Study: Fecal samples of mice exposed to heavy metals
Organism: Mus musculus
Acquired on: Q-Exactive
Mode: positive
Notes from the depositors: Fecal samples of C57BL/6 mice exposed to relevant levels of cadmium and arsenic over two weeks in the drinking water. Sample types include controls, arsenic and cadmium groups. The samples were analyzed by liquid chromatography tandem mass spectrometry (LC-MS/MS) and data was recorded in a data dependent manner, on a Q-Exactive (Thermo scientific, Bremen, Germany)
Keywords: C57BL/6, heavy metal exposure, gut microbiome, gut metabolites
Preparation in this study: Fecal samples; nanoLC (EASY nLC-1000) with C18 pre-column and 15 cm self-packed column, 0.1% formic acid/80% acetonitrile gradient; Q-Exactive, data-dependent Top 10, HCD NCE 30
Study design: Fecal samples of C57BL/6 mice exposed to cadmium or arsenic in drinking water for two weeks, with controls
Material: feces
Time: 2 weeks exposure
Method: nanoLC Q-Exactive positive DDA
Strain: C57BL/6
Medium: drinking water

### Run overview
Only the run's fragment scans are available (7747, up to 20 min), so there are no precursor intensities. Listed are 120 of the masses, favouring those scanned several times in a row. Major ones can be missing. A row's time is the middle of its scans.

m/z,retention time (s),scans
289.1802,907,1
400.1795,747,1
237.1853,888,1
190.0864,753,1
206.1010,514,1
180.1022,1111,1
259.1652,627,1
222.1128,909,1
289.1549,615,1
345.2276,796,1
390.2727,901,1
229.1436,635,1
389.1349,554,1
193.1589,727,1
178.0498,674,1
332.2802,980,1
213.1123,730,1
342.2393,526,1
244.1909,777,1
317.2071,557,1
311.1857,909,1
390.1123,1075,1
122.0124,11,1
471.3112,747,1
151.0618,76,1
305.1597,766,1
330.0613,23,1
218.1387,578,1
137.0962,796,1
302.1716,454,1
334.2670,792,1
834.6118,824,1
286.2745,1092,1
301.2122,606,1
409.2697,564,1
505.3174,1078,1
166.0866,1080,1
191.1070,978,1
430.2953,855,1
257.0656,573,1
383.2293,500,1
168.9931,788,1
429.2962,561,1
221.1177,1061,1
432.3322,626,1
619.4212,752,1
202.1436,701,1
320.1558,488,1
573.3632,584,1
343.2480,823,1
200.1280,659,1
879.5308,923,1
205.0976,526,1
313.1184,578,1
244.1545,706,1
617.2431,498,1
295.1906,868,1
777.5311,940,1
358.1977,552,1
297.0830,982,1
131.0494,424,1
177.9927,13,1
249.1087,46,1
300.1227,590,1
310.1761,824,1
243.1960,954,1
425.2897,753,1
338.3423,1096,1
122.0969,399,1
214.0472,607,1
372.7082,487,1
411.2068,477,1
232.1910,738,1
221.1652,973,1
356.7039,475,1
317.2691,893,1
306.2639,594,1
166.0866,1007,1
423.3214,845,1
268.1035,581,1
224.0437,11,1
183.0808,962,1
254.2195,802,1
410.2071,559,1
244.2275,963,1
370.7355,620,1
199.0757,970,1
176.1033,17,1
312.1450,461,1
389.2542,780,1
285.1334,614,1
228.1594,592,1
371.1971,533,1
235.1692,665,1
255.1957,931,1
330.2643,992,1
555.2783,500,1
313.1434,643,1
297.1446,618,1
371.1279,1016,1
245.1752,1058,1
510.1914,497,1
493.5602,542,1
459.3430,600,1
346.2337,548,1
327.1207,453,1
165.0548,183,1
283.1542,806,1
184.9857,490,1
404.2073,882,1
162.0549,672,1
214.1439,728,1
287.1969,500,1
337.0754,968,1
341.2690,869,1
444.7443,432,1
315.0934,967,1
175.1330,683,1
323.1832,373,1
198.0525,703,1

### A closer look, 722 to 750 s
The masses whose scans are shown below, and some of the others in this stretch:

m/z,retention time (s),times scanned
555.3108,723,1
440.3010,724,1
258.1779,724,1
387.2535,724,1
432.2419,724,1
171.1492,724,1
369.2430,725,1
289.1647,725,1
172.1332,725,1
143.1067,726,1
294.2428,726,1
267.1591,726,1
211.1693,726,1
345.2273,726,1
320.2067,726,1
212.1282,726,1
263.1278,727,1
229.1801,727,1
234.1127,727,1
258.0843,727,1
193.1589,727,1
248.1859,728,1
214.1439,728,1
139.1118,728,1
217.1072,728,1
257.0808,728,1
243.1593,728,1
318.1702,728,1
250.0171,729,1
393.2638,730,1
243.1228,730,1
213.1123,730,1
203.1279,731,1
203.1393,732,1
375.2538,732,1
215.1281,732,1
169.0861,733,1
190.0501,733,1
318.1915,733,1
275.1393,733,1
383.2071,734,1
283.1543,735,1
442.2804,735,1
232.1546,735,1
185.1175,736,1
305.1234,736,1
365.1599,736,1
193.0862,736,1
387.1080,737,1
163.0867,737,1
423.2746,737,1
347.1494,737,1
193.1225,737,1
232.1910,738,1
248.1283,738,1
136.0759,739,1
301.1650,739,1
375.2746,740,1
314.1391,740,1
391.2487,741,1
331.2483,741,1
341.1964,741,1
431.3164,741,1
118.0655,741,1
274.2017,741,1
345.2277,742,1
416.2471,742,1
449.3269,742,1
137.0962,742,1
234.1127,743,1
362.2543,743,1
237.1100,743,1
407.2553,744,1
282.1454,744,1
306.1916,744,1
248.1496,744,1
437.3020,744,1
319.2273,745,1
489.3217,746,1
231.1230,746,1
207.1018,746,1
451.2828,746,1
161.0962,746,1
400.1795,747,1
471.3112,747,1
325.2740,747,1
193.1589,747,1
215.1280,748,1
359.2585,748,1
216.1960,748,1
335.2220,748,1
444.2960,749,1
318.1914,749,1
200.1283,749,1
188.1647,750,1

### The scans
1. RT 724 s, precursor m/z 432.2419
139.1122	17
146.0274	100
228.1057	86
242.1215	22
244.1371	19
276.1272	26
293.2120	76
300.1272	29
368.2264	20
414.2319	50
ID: Ion C21H38NO6S+, likely [M+H]+ of C21H37NO6S; structure open. Estimated probability 0.87.
Ranked candidates for C21H37NO6S [M+H]+:
- 0.13 CCCCCC(O)C(C=CC(=O)CCCCCCCC(=O)O)SCC(N)C(=O)O (in silico)
- 0.07 CCCCCC1OC1C(CC(=O)CCCCCCCC(=O)O)SCC(N)C(=O)O (in silico)
- 0.80 something else
Peak assignments:
- 139.1122: C9H15O+
- 146.0274: C5H8NO2S+
- 228.1057: C11H18NO2S+
- 242.1215: C12H20NO2S+
- 244.1371: C12H22NO2S+
- 276.1272: C12H22NO4S+
- 293.2120: C18H29O3+
- 300.1272: C14H22NO4S+
- 368.2264: C20H34NO3S+ loss of CH2O2 + H2O
- 414.2319: C21H36NO5S+ loss of H2O

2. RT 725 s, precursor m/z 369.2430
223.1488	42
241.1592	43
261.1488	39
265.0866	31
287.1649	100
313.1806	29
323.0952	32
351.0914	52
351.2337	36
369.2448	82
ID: The ion is C24H33O3+. Estimated probability 0.99.
Ranked candidates for C24H36O5 [M+H-2H2O]+:
- 0.12 CC(CC(O)C(=O)O)C1CC=C2C3=C(CC(O)C21C)C1(C)CCC(O)CC1CC3 (in silico)
- 0.08 CC(CCC(=O)O)C1CC(=O)C2=C3CCC4CC(O)CCC4(C)C3CC(O)C21C
- 0.80 something else
Peak assignments:
- 223.1488: C17H19+
- 241.1592: C17H21O+
- 261.1488: C16H21O3+
- 287.1649: C18H23O3+ loss of C6H10
- 313.1806: C20H25O3+ loss of C4H8
- 351.2337: C24H31O2+ loss of H2O
- 369.2448: precursor

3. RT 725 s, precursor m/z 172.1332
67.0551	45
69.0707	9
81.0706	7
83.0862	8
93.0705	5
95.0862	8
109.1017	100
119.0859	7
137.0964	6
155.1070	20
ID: The ion is C9H18NO2+. Estimated probability 1.00.
Peak assignments:
- 67.0551: C5H7+
- 69.0707: C5H9+
- 81.0706: C6H9+ loss of C3H9NO2
- 83.0862: C6H11+ loss of C3H7NO2
- 93.0705: C7H9+
- 95.0862: C7H11+ loss of C2H7NO2
- 109.1017: C8H13+ loss of CH5NO2
- 119.0859: C9H11+ loss of 2 H2O + NH3
- 137.0964: C9H13O+ loss of H2O + NH3
- 155.1070: C9H15O2+ loss of NH3

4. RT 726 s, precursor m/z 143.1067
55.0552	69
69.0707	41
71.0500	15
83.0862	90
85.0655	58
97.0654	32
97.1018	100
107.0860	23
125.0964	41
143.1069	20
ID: The ion is C8H15O2+. Estimated probability 1.00.
Peak assignments:
- 55.0552: C4H7+ loss of C4H8O2
- 69.0707: C5H9+ loss of C3H6O2
- 71.0500: C4H7O+ loss of C4H8O
- 83.0862: C6H11+ loss of C2H4O2
- 85.0655: C5H9O+ loss of C3H6O
- 97.0654: C6H9O+ loss of C2H6O
- 97.1018: C7H13+ loss of CH2O2
- 107.0860: C8H11+ loss of 2 H2O
- 125.0964: C8H13O+ loss of H2O
- 143.1069: precursor

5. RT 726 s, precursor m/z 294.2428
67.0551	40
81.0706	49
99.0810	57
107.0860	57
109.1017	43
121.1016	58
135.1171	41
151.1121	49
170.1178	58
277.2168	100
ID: The ion is C18H32NO2+. Estimated probability 1.00.
Peak assignments:
- 67.0551: C5H7+
- 81.0706: C6H9+
- 99.0810: C6H11O+
- 107.0860: C8H11+
- 109.1017: C8H13+
- 121.1016: C9H13+
- 135.1171: C10H15+
- 151.1121: C10H15O+
- 170.1178: C9H16NO2+
- 277.2168: C18H29O2+ loss of NH3

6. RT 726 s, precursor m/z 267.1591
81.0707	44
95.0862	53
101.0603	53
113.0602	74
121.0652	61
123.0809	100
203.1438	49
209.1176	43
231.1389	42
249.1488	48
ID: The ion is C15H23O4+. Estimated probability 1.00.
Peak assignments:
- 81.0707: C6H9+
- 95.0862: C7H11+
- 101.0603: C5H9O2+
- 113.0602: C6H9O2+
- 121.0652: C8H9O+
- 123.0809: C8H11O+
- 203.1438: C14H19O+ loss of CH2O2 + H2O
- 209.1176: C12H17O3+ loss of C3H6O
- 231.1389: C15H19O2+ loss of 2 H2O
- 249.1488: C15H21O3+ loss of H2O

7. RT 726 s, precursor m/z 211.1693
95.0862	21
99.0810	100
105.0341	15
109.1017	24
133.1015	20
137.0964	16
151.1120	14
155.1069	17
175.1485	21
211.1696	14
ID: The ion is C13H23O2+. Estimated probability 0.99.
Peak assignments:
- 95.0862: C7H11+
- 99.0810: C6H11O+
- 109.1017: C8H13+
- 133.1015: C10H13+
- 137.0964: C9H13O+ loss of C4H10O
- 151.1120: C10H15O+ loss of C3H8O
- 155.1069: C9H15O2+ loss of C4H8
- 175.1485: C13H19+ loss of 2 H2O
- 211.1696: precursor

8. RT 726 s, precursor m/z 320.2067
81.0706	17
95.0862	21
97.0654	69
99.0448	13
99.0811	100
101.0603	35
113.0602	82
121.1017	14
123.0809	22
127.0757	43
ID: Ion C15H30NO6+, likely [M+NH4]+ of C15H26O6; structure open. Estimated probability 0.96.
Ranked candidates for C15H26O6 [M+NH4]+:
- 0.16 CC1(C)OCC(C2OC(C)(C)OC2C2COC(C)(C)O2)O1
- 0.84 something else
Peak assignments:
- 81.0706: C6H9+
- 95.0862: C7H11+
- 97.0654: C6H9O+
- 99.0448: C5H7O2+
- 99.0811: C6H11O+
- 101.0603: C5H9O2+
- 113.0602: C6H9O2+
- 121.1017: C9H13+
- 123.0809: C8H11O+
- 127.0757: C7H11O2+

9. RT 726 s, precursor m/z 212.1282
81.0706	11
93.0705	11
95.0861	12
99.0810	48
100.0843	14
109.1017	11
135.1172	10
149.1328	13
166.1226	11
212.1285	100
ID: Ion C11H18NO3+, likely [M+H]+ of C11H17NO3; structure open. Estimated probability 0.72.
Peak assignments:
- 81.0706: C6H9+
- 93.0705: C7H9+
- 95.0861: C7H11+
- 99.0810: C6H11O+
- 109.1017: C8H13+
- 135.1172: C10H15+ loss of CH3NO3
- 166.1226: C10H16NO+ loss of CH2O2
- 212.1285: precursor

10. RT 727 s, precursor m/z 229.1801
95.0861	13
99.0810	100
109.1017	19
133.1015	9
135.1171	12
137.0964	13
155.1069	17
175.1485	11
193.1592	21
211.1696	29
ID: Ion C13H25O3+, likely [M+H]+ of C13H24O3; structure open. Estimated probability 0.96.
Peak assignments:
- 95.0861: C7H11+
- 99.0810: C6H11O+
- 109.1017: C8H13+
- 133.1015: C10H13+
- 135.1171: C10H15+
- 155.1069: C9H15O2+ loss of C4H10O
- 175.1485: C13H19+ loss of 3 H2O
- 193.1592: C13H21O+ loss of 2 H2O
- 211.1696: C13H23O2+ loss of H2O

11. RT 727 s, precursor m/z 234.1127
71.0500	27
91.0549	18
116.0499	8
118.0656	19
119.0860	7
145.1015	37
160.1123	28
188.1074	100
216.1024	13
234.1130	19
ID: The ion is C13H16NO3+. Estimated probability 1.00.
Peak assignments:
- 71.0500: C4H7O+
- 91.0549: C7H7+
- 116.0499: C8H6N+
- 118.0656: C8H8N+
- 119.0860: C9H11+
- 145.1015: C11H13+ loss of C2H3NO3
- 160.1123: C11H14N+ loss of C2H2O3
- 188.1074: C12H14NO+ loss of CH2O2
- 216.1024: C13H14NO2+ loss of H2O
- 234.1130: precursor

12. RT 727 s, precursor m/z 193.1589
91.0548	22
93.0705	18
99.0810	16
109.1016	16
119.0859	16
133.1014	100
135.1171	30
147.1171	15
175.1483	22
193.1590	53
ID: Appears at about the same time as scan 10, and together they fit one molecule, C13H24O3, as [M+H]+ there and [M+H-2H2O]+ here. That would make the ion C13H21O+.
Peak assignments:
- 91.0548: C7H7+
- 93.0705: C7H9+
- 99.0810: C6H11O+ loss of C7H10
- 109.1016: C8H13+ loss of C5H8O
- 119.0859: C9H11+ loss of C4H10O
- 133.1014: C10H13+ loss of C3H8O
- 135.1171: C10H15+ loss of C3H6O
- 147.1171: C11H15+ loss of C2H6O
- 175.1483: C13H19+ loss of H2O
- 193.1590: precursor

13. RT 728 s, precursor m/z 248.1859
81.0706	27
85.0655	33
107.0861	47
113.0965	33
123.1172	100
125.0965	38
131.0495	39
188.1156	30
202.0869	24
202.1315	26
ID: Ion C12H26NO4+, likely [M+NH4]+ of C12H22O4; structure open. Estimated probability 0.94.
Peak assignments:
- 81.0706: C6H9+
- 85.0655: C5H9O+
- 107.0861: C8H11+
- 113.0965: C7H13O+
- 123.1172: C9H15+
- 125.0965: C8H13O+

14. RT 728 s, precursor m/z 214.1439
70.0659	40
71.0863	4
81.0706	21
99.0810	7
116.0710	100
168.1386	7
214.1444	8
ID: Ion C11H20NO3+, likely [M+H]+ of C11H19NO3; structure open. Estimated probability 0.98. Class: Carboxylic acids and derivatives.
Ranked candidates for C11H19NO3 [M+H]+:
- 0.11 1-(4-methylpentanoyl)pyrrolidine-2-carboxylic acid, CC(C)CCC(=O)N1CCCC1C(=O)O (in silico)
- 0.08 1-hexanoylpyrrolidine-2-carboxylic acid, CCCCCC(=O)N1CCCC1C(=O)O
- 0.81 something else
Peak assignments:
- 70.0659: C4H8N+
- 71.0863: C5H11+
- 81.0706: C6H9+
- 99.0810: C6H11O+
- 116.0710: C5H10NO2+ loss of C6H10O
- 168.1386: C10H18NO+ loss of CH2O2
- 214.1444: precursor

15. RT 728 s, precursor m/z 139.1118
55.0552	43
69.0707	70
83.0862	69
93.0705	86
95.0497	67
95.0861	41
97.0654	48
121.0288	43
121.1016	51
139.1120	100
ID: The ion is C9H15O+. May be an in-source fragment. Estimated probability 1.00.
Peak assignments:
- 55.0552: C4H7+ loss of C5H8O
- 69.0707: C5H9+ loss of C4H6O
- 83.0862: C6H11+ loss of C3H4O
- 93.0705: C7H9+ loss of C2H6O
- 95.0497: C6H7O+ loss of C3H8
- 95.0861: C7H11+ loss of C2H4O
- 97.0654: C6H9O+ loss of C3H6
- 121.1016: C9H13+ loss of H2O
- 139.1120: precursor

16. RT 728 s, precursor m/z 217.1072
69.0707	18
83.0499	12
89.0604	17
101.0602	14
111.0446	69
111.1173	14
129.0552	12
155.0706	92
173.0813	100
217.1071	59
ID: Tentatively Lactone G (AA-DEG), O=C1CCCCC(=O)OCCOCCO1 (C10H16O5, [M+H]+). Estimated probability 0.59.
Ranked candidates for C10H16O5 [M+H]+:
- 0.59 Lactone G (AA-DEG), O=C1CCCCC(=O)OCCOCCO1
- 0.41 something else
Peak assignments:
- 69.0707: C5H9+
- 83.0499: C5H7O+
- 89.0604: C4H9O2+
- 101.0602: C5H9O2+
- 111.0446: C6H7O2+
- 111.1173: C8H15+
- 129.0552: C6H9O3+ loss of C4H8O2
- 155.0706: C8H11O3+ loss of C2H6O2
- 173.0813: C8H13O4+ loss of C2H4O
- 217.1071: precursor

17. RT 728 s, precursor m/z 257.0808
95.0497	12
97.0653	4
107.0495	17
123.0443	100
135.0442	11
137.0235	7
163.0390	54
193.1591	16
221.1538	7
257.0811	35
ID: Formula C15H12O4, ion [M+H]+. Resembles Dihydrodaidzein (O=C1c2ccc(O)cc2OCC1c1ccc(O)cc1) but not peak for peak; possibly an isomer. (Phenylpropanoids and polyketides / Isoflavonoids).
Peak assignments:
- 95.0497: C6H7O+
- 107.0495: C7H7O+
- 123.0443: C7H7O2+
- 135.0442: C8H7O2+
- 137.0235: C7H5O3+
- 163.0390: C9H7O3+ loss of C6H6O
- 257.0811: precursor

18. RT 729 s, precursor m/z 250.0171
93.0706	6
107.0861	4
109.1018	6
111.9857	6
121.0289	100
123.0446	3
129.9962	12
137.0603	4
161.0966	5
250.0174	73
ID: Ion C11H8NO4S+, likely [M+H]+ of C11H7NO4S; structure open. Estimated probability 0.93.
Ranked candidates for C11H7NO4S [M+H]+:
- 0.08 O=C(O)c1csc(C(=O)c2ccc(O)cc2)n1 (in silico)
- 0.04 O=C(O)c1csc(C(=O)c2ccccc2O)n1 (in silico)
- 0.88 something else
Peak assignments:
- 111.9857: C4H2NOS+
- 121.0289: C7H5O2+
- 129.9962: C4H4NO2S+
- 250.0174: precursor

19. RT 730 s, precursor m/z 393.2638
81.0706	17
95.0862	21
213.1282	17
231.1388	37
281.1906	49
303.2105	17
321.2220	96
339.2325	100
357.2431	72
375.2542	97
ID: Ion C23H37O5+, likely [M+H]+ of C23H36O5; structure open. Estimated probability 0.91.
Ranked candidates for C23H36O5 [M+H]+:
- 0.17 CC(CC(=O)O)C1CCC2C3C(=O)CC4CC(O)CCC4(C)C3CC(O)C12C
- 0.12 20,22-dihydrodigoxigenin, CC12CCC(O)CC1CCC1C2CC(O)C2(C)C(C3COC(=O)C3)CCC12O
- 0.71 something else
Peak assignments:
- 81.0706: C6H9+
- 95.0862: C7H11+
- 213.1282: C15H17O+
- 231.1388: C15H19O2+
- 281.1906: C20H25O+
- 303.2105: C23H27+
- 321.2220: C23H29O+
- 339.2325: C23H31O2+ loss of 3 H2O
- 357.2431: C23H33O3+ loss of 2 H2O
- 375.2542: C23H35O4+ loss of H2O

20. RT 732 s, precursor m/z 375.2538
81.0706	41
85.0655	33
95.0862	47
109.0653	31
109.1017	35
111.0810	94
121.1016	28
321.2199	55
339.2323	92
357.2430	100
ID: Appears at about the same time as scan 19, and the two masses fit one molecule, C23H36O5, as [M+H]+ there and [M+H-H2O]+ here. The ion is then C23H35O4+.
Peak assignments:
- 81.0706: C6H9+
- 85.0655: C5H9O+
- 95.0862: C7H11+
- 109.0653: C7H9O+
- 109.1017: C8H13+
- 111.0810: C7H11O+
- 121.1016: C9H13+
- 339.2323: C23H31O2+ loss of 2 H2O
- 357.2430: C23H33O3+ loss of H2O

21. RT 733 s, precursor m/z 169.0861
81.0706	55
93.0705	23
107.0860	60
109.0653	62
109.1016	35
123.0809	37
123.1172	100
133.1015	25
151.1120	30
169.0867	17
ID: Ion C9H13O3+, likely [M+H]+ of C9H12O3; structure open. Estimated probability 0.78.
Peak assignments:
- 81.0706: C6H9+ loss of C3H4O3
- 93.0705: C7H9+ loss of C2H4O3
- 107.0860: C8H11+ loss of CH2O3
- 109.0653: C7H9O+ loss of C2H4O2
- 123.0809: C8H11O+ loss of CH2O2
- 169.0867: precursor

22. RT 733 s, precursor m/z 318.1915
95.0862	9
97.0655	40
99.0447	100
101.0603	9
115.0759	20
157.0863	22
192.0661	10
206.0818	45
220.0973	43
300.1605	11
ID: The ion is C15H28NO6+. This scan alone may not settle the call. Estimated probability 0.94.
Peak assignments:
- 95.0862: C7H11+
- 97.0655: C6H9O+
- 99.0447: C5H7O2+
- 101.0603: C5H9O2+
- 115.0759: C6H11O2+
- 157.0863: C8H13O3+
- 220.0973: C12H14NO3+

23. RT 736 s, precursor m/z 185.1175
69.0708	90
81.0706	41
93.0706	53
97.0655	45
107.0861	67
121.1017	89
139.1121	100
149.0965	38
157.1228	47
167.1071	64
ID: Ion C10H17O3+, likely [M+H]+ of C10H16O3; structure open. Estimated probability 0.90.
Peak assignments:
- 69.0708: C5H9+
- 81.0706: C6H9+
- 93.0706: C7H9+ loss of C3H8O3
- 97.0655: C6H9O+ loss of C4H8O2
- 107.0861: C8H11+ loss of C2H6O3
- 121.1017: C9H13+ loss of CH2O2 + H2O
- 139.1121: C9H15O+ loss of CH2O2
- 149.0965: C10H13O+ loss of 2 H2O
- 157.1228: C9H17O2+ loss of CO
- 167.1071: C10H15O2+ loss of H2O

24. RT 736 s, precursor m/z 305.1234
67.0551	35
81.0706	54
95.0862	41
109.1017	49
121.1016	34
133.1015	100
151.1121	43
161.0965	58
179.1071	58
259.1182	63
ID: The ion is C13H21O8+. Estimated probability 0.98.
Peak assignments:
- 67.0551: C5H7+
- 81.0706: C6H9+
- 95.0862: C7H11+
- 109.1017: C8H13+
- 121.1016: C9H13+
- 133.1015: C10H13+
- 151.1121: C10H15O+
- 161.0965: C11H13O+
- 179.1071: C11H15O2+
- 259.1182: C12H19O6+ loss of CH2O2

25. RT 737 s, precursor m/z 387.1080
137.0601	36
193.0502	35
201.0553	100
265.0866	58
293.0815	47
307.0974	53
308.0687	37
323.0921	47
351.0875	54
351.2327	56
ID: [M+H]+ of C20H18O8; a weak lead is DCA-CC, COc1cc(C2Oc3c(OC)cc(C=CC(=O)O)cc3C2C(=O)O)ccc1O or something close to it. Estimated probability 0.52.
Ranked candidates for C20H18O8 [M+H]+:
- 0.07 DCA-CC, COc1cc(C2Oc3c(OC)cc(C=CC(=O)O)cc3C2C(=O)O)ccc1O
- 0.06 COc1cc(C=C(C(=O)O)C(=Cc2ccc(O)c(OC)c2)C(=O)O)ccc1O
- 0.04 COc1cc(C=C2C(=O)OC(c3ccc(O)c(OC)c3)C2C(=O)O)ccc1O
- 0.03 COc1cc(C=C(C(=O)O)c2c(C=CC(=O)O)ccc(OC)c2O)ccc1O
- 0.80 something else
Peak assignments:
- 137.0601: C8H9O2+
- 193.0502: C10H9O4+
- 201.0553: C12H9O3+
- 265.0866: C17H13O3+
- 293.0815: C18H13O4+ loss of C2H6O4
- 307.0974: C19H15O4+ loss of CH4O4
- 308.0687: C18H12O5+•
- 323.0921: C19H15O5+ loss of CH2O2 + H2O
- 351.0875: C20H15O6+ loss of 2 H2O

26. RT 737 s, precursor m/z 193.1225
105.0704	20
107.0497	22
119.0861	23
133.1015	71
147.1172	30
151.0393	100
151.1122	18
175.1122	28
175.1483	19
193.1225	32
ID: The ion is C12H17O2+. Estimated probability 1.00.
Peak assignments:
- 105.0704: C8H9+ loss of C4H8O2
- 107.0497: C7H7O+ loss of C5H10O
- 119.0861: C9H11+ loss of C3H6O2
- 133.1015: C10H13+ loss of C2H4O2
- 147.1172: C11H15+ loss of CH2O2
- 151.1122: C10H15O+ loss of C2H2O
- 175.1122: C12H15O+ loss of H2O
- 193.1225: precursor

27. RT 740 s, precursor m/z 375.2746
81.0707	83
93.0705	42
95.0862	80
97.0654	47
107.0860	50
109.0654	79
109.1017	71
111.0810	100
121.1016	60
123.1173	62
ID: Ion C20H39O6+, likely [M+H]+ of C20H38O6; structure open. Estimated probability 0.83.
Peak assignments:
- 81.0707: C6H9+
- 93.0705: C7H9+
- 95.0862: C7H11+
- 97.0654: C6H9O+
- 107.0860: C8H11+
- 109.0654: C7H9O+
- 109.1017: C8H13+
- 111.0810: C7H11O+
- 121.1016: C9H13+
- 123.1173: C9H15+

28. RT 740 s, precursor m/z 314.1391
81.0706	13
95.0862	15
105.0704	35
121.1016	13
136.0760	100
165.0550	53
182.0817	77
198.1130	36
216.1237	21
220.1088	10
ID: Ion C18H20NO4+, likely [M+H]+ of C18H19NO4; structure open. Estimated probability 0.99. Class: Carboxylic acids and derivatives.
Peak assignments:
- 81.0706: C6H9+
- 95.0862: C7H11+
- 105.0704: C8H9+
- 121.1016: C9H13+
- 136.0760: C8H10NO+
- 165.0550: C9H9O3+
- 182.0817: C9H12NO3+
- 198.1130: C10H16NO3+

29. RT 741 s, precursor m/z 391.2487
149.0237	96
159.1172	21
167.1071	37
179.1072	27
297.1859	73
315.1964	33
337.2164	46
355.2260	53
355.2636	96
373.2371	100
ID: The ion is C23H35O5+. Estimated probability 0.97. Class: Steroids and steroid derivatives.
Peak assignments:
- 149.0237: C8H5O3+
- 159.1172: C12H15+
- 167.1071: C10H15O2+
- 179.1072: C11H15O2+
- 297.1859: C20H25O2+
- 315.1964: C20H27O3+ loss of C3H8O2
- 337.2164: C23H29O2+ loss of 3 H2O
- 373.2371: C23H33O4+ loss of H2O

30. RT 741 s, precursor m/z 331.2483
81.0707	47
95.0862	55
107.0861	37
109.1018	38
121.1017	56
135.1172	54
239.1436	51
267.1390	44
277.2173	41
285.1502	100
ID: Ion C18H35O5+, likely [M+H]+ of C18H34O5; structure open. Estimated probability 0.96.
Peak assignments:
- 81.0707: C6H9+
- 95.0862: C7H11+
- 107.0861: C8H11+
- 109.1018: C8H13+
- 121.1017: C9H13+
- 135.1172: C10H15+
- 277.2173: C18H29O2+ loss of 3 H2O

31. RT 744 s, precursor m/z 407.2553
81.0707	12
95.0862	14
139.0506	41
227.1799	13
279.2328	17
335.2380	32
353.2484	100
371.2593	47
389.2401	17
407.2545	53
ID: By mass alone: 139.0506 C6H7N2O2+, 95.0862 C7H11+, 81.0707 C6H9+.

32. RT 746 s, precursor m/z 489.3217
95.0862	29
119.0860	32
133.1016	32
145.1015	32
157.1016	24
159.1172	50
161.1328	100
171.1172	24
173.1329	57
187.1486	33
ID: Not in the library, but it fragments like Bridgesigenin A (CC1(CO)CC2C3=CCC4C5(C)CCC(O)C(C)(C)C5CCC4(C)C3(C)C3CC2(CC1O)C(=O)O3) offset by +1.9793 = +O -CH2. So [M+H]+ of C29H44O6. The link is tentative.
Peak assignments:
- 119.0860: C9H11+
- 133.1016: C10H13+
- 145.1015: C11H13+
- 157.1016: C12H13+
- 159.1172: C12H15+
- 161.1328: C12H17+
- 171.1172: C13H15+
- 173.1329: C13H17+
- 187.1486: C14H19+

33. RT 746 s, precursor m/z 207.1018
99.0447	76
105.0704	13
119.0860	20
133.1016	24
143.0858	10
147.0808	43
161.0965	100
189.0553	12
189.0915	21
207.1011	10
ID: The ion is C12H15O3+. Estimated probability 1.00.
Peak assignments:
- 99.0447: C5H7O2+
- 105.0704: C8H9+
- 119.0860: C9H11+ loss of C3H4O3
- 133.1016: C10H13+ loss of C2H2O3
- 143.0858: C11H11+ loss of CH2O2 + H2O
- 147.0808: C10H11O+ loss of C2H4O2
- 161.0965: C11H13O+ loss of CH2O2
- 189.0915: C12H13O2+ loss of H2O
- 207.1011: precursor

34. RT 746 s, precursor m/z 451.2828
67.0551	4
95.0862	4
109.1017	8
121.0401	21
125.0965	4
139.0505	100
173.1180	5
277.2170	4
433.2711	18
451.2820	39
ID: Ion formula probably C24H39N2O6+. Estimated probability 0.59.
Peak assignments:
- 95.0862: C7H11+
- 109.1017: C8H13+
- 121.0401: C6H5N2O+
- 125.0965: C8H13O+
- 139.0505: C6H7N2O2+
- 173.1180: C9H17O3+
- 277.2170: C18H29O2+
- 433.2711: C24H37N2O5+ loss of H2O
- 451.2820: precursor

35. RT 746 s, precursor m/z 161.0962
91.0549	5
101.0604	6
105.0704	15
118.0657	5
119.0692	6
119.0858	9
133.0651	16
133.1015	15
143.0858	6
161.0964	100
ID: The ion is C11H13O+. Estimated probability 0.99.
Peak assignments:
- 91.0549: C7H7+ loss of C4H6O
- 105.0704: C8H9+ loss of C3H4O
- 119.0858: C9H11+ loss of C2H2O
- 133.0651: C9H9O+ loss of C2H4
- 133.1015: C10H13+ loss of CO
- 143.0858: C11H11+ loss of H2O
- 161.0964: precursor

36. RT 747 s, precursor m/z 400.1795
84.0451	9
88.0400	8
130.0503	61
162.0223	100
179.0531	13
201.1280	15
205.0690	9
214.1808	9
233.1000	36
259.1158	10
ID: By mass alone: 130.0503 C5H8NO3+, 88.0400 C3H6NO2+, 84.0451 C4H6NO+. Tentative formulas, best first: C19H30NO6S+ 0.47.

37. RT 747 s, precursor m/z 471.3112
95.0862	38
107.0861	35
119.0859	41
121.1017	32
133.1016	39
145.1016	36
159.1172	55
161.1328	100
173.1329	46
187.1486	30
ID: Comes out with scan 32, and the two masses fit one molecule, C29H44O6, as [M+H]+ there and [M+H-H2O]+ here. The ion is then C29H43O5+.
Peak assignments:
- 95.0862: C7H11+
- 107.0861: C8H11+
- 119.0859: C9H11+
- 121.1017: C9H13+
- 133.1016: C10H13+
- 145.1016: C11H13+
- 159.1172: C12H15+
- 161.1328: C12H17+
- 173.1329: C13H17+
- 187.1486: C14H19+

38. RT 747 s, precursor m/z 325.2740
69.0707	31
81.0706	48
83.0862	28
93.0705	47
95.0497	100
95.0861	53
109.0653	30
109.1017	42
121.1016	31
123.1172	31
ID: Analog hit: Chaulmoogric Acid | O=C(O)CCCCCCCCCCCCC1C=CCC1 | [M+H]+ | delta +44.0262 | +C2H4O. Likely C20H36O3, observed as [M+H]+. Treat the relationship as a lead only.
Peak assignments:
- 69.0707: C5H9+
- 81.0706: C6H9+
- 83.0862: C6H11+
- 93.0705: C7H9+
- 95.0497: C6H7O+
- 95.0861: C7H11+
- 109.0653: C7H9O+
- 109.1017: C8H13+
- 121.1016: C9H13+
- 123.1172: C9H15+

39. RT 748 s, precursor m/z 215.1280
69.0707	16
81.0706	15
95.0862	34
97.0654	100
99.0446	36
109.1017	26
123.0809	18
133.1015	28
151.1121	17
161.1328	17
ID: The ion is C11H19O4+. Estimated probability 0.96.
Peak assignments:
- 69.0707: C5H9+
- 81.0706: C6H9+
- 95.0862: C7H11+
- 97.0654: C6H9O+
- 99.0446: C5H7O2+
- 109.1017: C8H13+
- 123.0809: C8H11O+ loss of C3H8O3
- 133.1015: C10H13+
- 151.1121: C10H15O+ loss of CH2O2 + H2O

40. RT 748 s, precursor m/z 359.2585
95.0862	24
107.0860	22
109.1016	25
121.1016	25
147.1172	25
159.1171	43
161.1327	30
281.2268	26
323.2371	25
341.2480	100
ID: Level 3: related to the [M+H-2H2O]+ ion of Muricholic acid, CC(CCC(=O)O)C1CCC2C3C(O)C(O)C4CC(O)CCC4(C)C3CCC12C, with -CH2 (-14.0157 Da). That gives C23H35O3+. The link is tentative.
Peak assignments:
- 95.0862: C7H11+
- 107.0860: C8H11+
- 109.1016: C8H13+
- 121.1016: C9H13+
- 147.1172: C11H15+
- 159.1171: C12H15+
- 161.1327: C12H17+
- 323.2371: C23H31O+ loss of 2 H2O
- 341.2480: C23H33O2+ loss of H2O

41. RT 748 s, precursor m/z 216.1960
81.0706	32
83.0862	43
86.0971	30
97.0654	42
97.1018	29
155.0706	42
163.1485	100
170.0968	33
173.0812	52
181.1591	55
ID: The ion is C12H26NO2+. Estimated probability 1.00.
Peak assignments:
- 81.0706: C6H9+
- 83.0862: C6H11+
- 97.0654: C6H9O+
- 97.1018: C7H13+
- 163.1485: C12H19+ loss of 2 H2O + NH3
- 181.1591: C12H21O+ loss of H2O + NH3

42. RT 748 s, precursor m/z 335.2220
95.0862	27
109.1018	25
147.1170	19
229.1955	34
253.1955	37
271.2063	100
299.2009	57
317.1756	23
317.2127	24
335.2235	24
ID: Ion C20H31O4+, likely [M+H]+ of C20H30O4; structure open. Estimated probability 0.81.
Ranked candidates for C20H30O4 [M+H]+:
- 0.17 C=CC1(C)CC(O)C2(CCC3C(C)(C(=O)O)CCCC3(C)C2=O)C1
- 0.83 something else
Peak assignments:
- 95.0862: C7H11+
- 109.1018: C8H13+
- 147.1170: C11H15+
- 229.1955: C17H25+
- 253.1955: C19H25+
- 271.2063: C19H27O+ loss of CH2O2 + H2O
- 299.2009: C20H27O2+ loss of 2 H2O
- 317.2127: C20H29O3+ loss of H2O
- 335.2235: precursor

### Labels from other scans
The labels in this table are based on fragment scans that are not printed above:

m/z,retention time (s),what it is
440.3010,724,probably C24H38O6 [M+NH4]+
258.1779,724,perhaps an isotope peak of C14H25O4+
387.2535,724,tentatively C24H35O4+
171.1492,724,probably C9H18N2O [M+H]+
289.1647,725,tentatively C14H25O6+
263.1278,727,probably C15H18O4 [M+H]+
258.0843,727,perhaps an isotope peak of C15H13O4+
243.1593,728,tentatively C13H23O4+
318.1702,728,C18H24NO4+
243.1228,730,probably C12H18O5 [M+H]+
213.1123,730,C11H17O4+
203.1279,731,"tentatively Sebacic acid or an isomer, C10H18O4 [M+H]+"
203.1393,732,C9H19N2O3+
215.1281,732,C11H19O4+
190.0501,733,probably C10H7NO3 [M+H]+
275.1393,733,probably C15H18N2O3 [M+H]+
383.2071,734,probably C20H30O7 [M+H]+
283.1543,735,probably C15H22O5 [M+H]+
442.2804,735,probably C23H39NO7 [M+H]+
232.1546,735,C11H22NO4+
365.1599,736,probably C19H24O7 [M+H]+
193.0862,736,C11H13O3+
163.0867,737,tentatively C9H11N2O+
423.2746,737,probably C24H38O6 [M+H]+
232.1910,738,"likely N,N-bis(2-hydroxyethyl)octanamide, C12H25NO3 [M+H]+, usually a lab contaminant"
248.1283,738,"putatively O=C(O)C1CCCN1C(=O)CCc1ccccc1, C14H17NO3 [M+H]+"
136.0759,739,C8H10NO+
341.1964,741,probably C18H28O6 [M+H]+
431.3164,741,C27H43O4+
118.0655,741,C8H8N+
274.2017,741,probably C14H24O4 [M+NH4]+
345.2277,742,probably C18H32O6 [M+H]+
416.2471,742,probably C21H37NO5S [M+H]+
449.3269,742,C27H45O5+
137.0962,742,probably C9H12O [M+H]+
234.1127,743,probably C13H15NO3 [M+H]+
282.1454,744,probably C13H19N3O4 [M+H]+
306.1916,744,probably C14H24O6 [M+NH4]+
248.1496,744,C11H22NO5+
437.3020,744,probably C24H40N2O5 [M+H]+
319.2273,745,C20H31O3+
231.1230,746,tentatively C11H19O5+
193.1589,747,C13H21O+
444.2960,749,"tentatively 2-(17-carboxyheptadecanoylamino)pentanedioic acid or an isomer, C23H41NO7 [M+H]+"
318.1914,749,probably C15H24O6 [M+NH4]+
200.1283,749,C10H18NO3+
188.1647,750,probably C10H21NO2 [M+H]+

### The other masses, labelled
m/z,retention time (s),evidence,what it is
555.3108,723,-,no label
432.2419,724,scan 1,probably C21H37NO6S [M+H]+
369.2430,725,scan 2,C24H33O3+
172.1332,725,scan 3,C9H18NO2+
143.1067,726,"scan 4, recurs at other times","C8H15O2+ (perhaps background, or a peak's tail)"
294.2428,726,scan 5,C18H32NO2+
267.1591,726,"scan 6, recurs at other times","C15H23O4+ (perhaps background, or a peak's tail)"
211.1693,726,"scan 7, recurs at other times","C13H23O2+ (perhaps background, or a peak's tail)"
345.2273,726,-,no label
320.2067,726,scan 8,probably C15H26O6 [M+NH4]+
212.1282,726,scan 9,probably C11H17NO3 [M+H]+
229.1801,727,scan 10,probably C13H24O3 [M+H]+
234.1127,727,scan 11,C13H16NO3+
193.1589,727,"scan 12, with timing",probably [M+H-2H2O]+ of the molecule that gives 229.1801 (C13H24O3)
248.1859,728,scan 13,probably C12H22O4 [M+NH4]+
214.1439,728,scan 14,probably C11H19NO3 [M+H]+
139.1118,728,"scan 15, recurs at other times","C9H15O+ (perhaps background, or a peak's tail)"
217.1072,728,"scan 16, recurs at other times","tentatively Lactone G (AA-DEG), C10H16O5 [M+H]+, usually a lab contaminant (perhaps background, or a peak's tail)"
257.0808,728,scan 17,"tentatively Dihydrodaidzein or an isomer, C15H12O4 [M+H]+"
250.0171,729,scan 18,probably C11H7NO4S [M+H]+
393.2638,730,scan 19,probably C23H36O5 [M+H]+
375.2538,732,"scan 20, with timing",probably [M+H-H2O]+ of the molecule that gives 393.2638 (C23H36O5)
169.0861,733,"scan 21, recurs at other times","probably C9H12O3 [M+H]+ (perhaps background, or a peak's tail)"
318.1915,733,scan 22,probably C15H28NO6+
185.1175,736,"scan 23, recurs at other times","probably C10H16O3 [M+H]+ (perhaps background, or a peak's tail)"
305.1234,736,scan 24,C13H21O8+
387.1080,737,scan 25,"tentatively DCA-CC or an isomer, C20H18O8 [M+H]+"
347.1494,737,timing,probably [M+H-H2O]+ of the molecule that gives 365.1599 (C19H24O7)
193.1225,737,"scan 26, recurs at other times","C12H17O2+ (perhaps background, or a peak's tail)"
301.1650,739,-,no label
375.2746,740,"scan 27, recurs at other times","probably C20H38O6 [M+H]+ (perhaps background, or a peak's tail)"
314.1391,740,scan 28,probably C18H19NO4 [M+H]+
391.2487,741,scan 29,C23H35O5+
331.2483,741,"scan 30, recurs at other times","probably C18H34O5 [M+H]+ (perhaps background, or a peak's tail)"
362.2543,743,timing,probably [M+NH4]+ of the molecule that gives 345.2277 (C18H32O6)
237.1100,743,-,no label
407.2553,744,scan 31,no label
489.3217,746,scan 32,probably C29H44O6 [M+H]+
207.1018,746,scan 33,C12H15O3+
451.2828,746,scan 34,tentatively C24H39N2O6+
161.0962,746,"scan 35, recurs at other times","C11H13O+ (perhaps background, or a peak's tail)"
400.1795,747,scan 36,no label
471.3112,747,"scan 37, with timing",probably [M+H-H2O]+ of the molecule that gives 489.3217 (C29H44O6)
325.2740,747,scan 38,probably C20H36O3 [M+H]+
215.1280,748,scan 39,C11H19O4+
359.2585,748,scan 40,C23H35O3+
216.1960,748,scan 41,C12H26NO2+
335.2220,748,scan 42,probably C20H30O4 [M+H]+

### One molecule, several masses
- At 727 s, 2 masses probably come from one molecule, C13H24O3: 229.1801 [M+H]+ and 193.1589 [M+H-2H2O]+.
- At 730 s, 2 masses probably come from one molecule, C23H36O5: 393.2638 [M+H]+ and 375.2538 [M+H-H2O]+.
- At 736 s, 2 masses probably come from one molecule, C19H24O7: 365.1599 [M+H]+ and 347.1494 [M+H-H2O]+.
- At 742 s, 2 masses probably come from one molecule, C18H32O6: 345.2277 [M+H]+ and 362.2543 [M+NH4]+.
- At 746 s, 2 masses probably come from one molecule, C29H44O6: 489.3217 [M+H]+ and 471.3112 [M+H-H2O]+.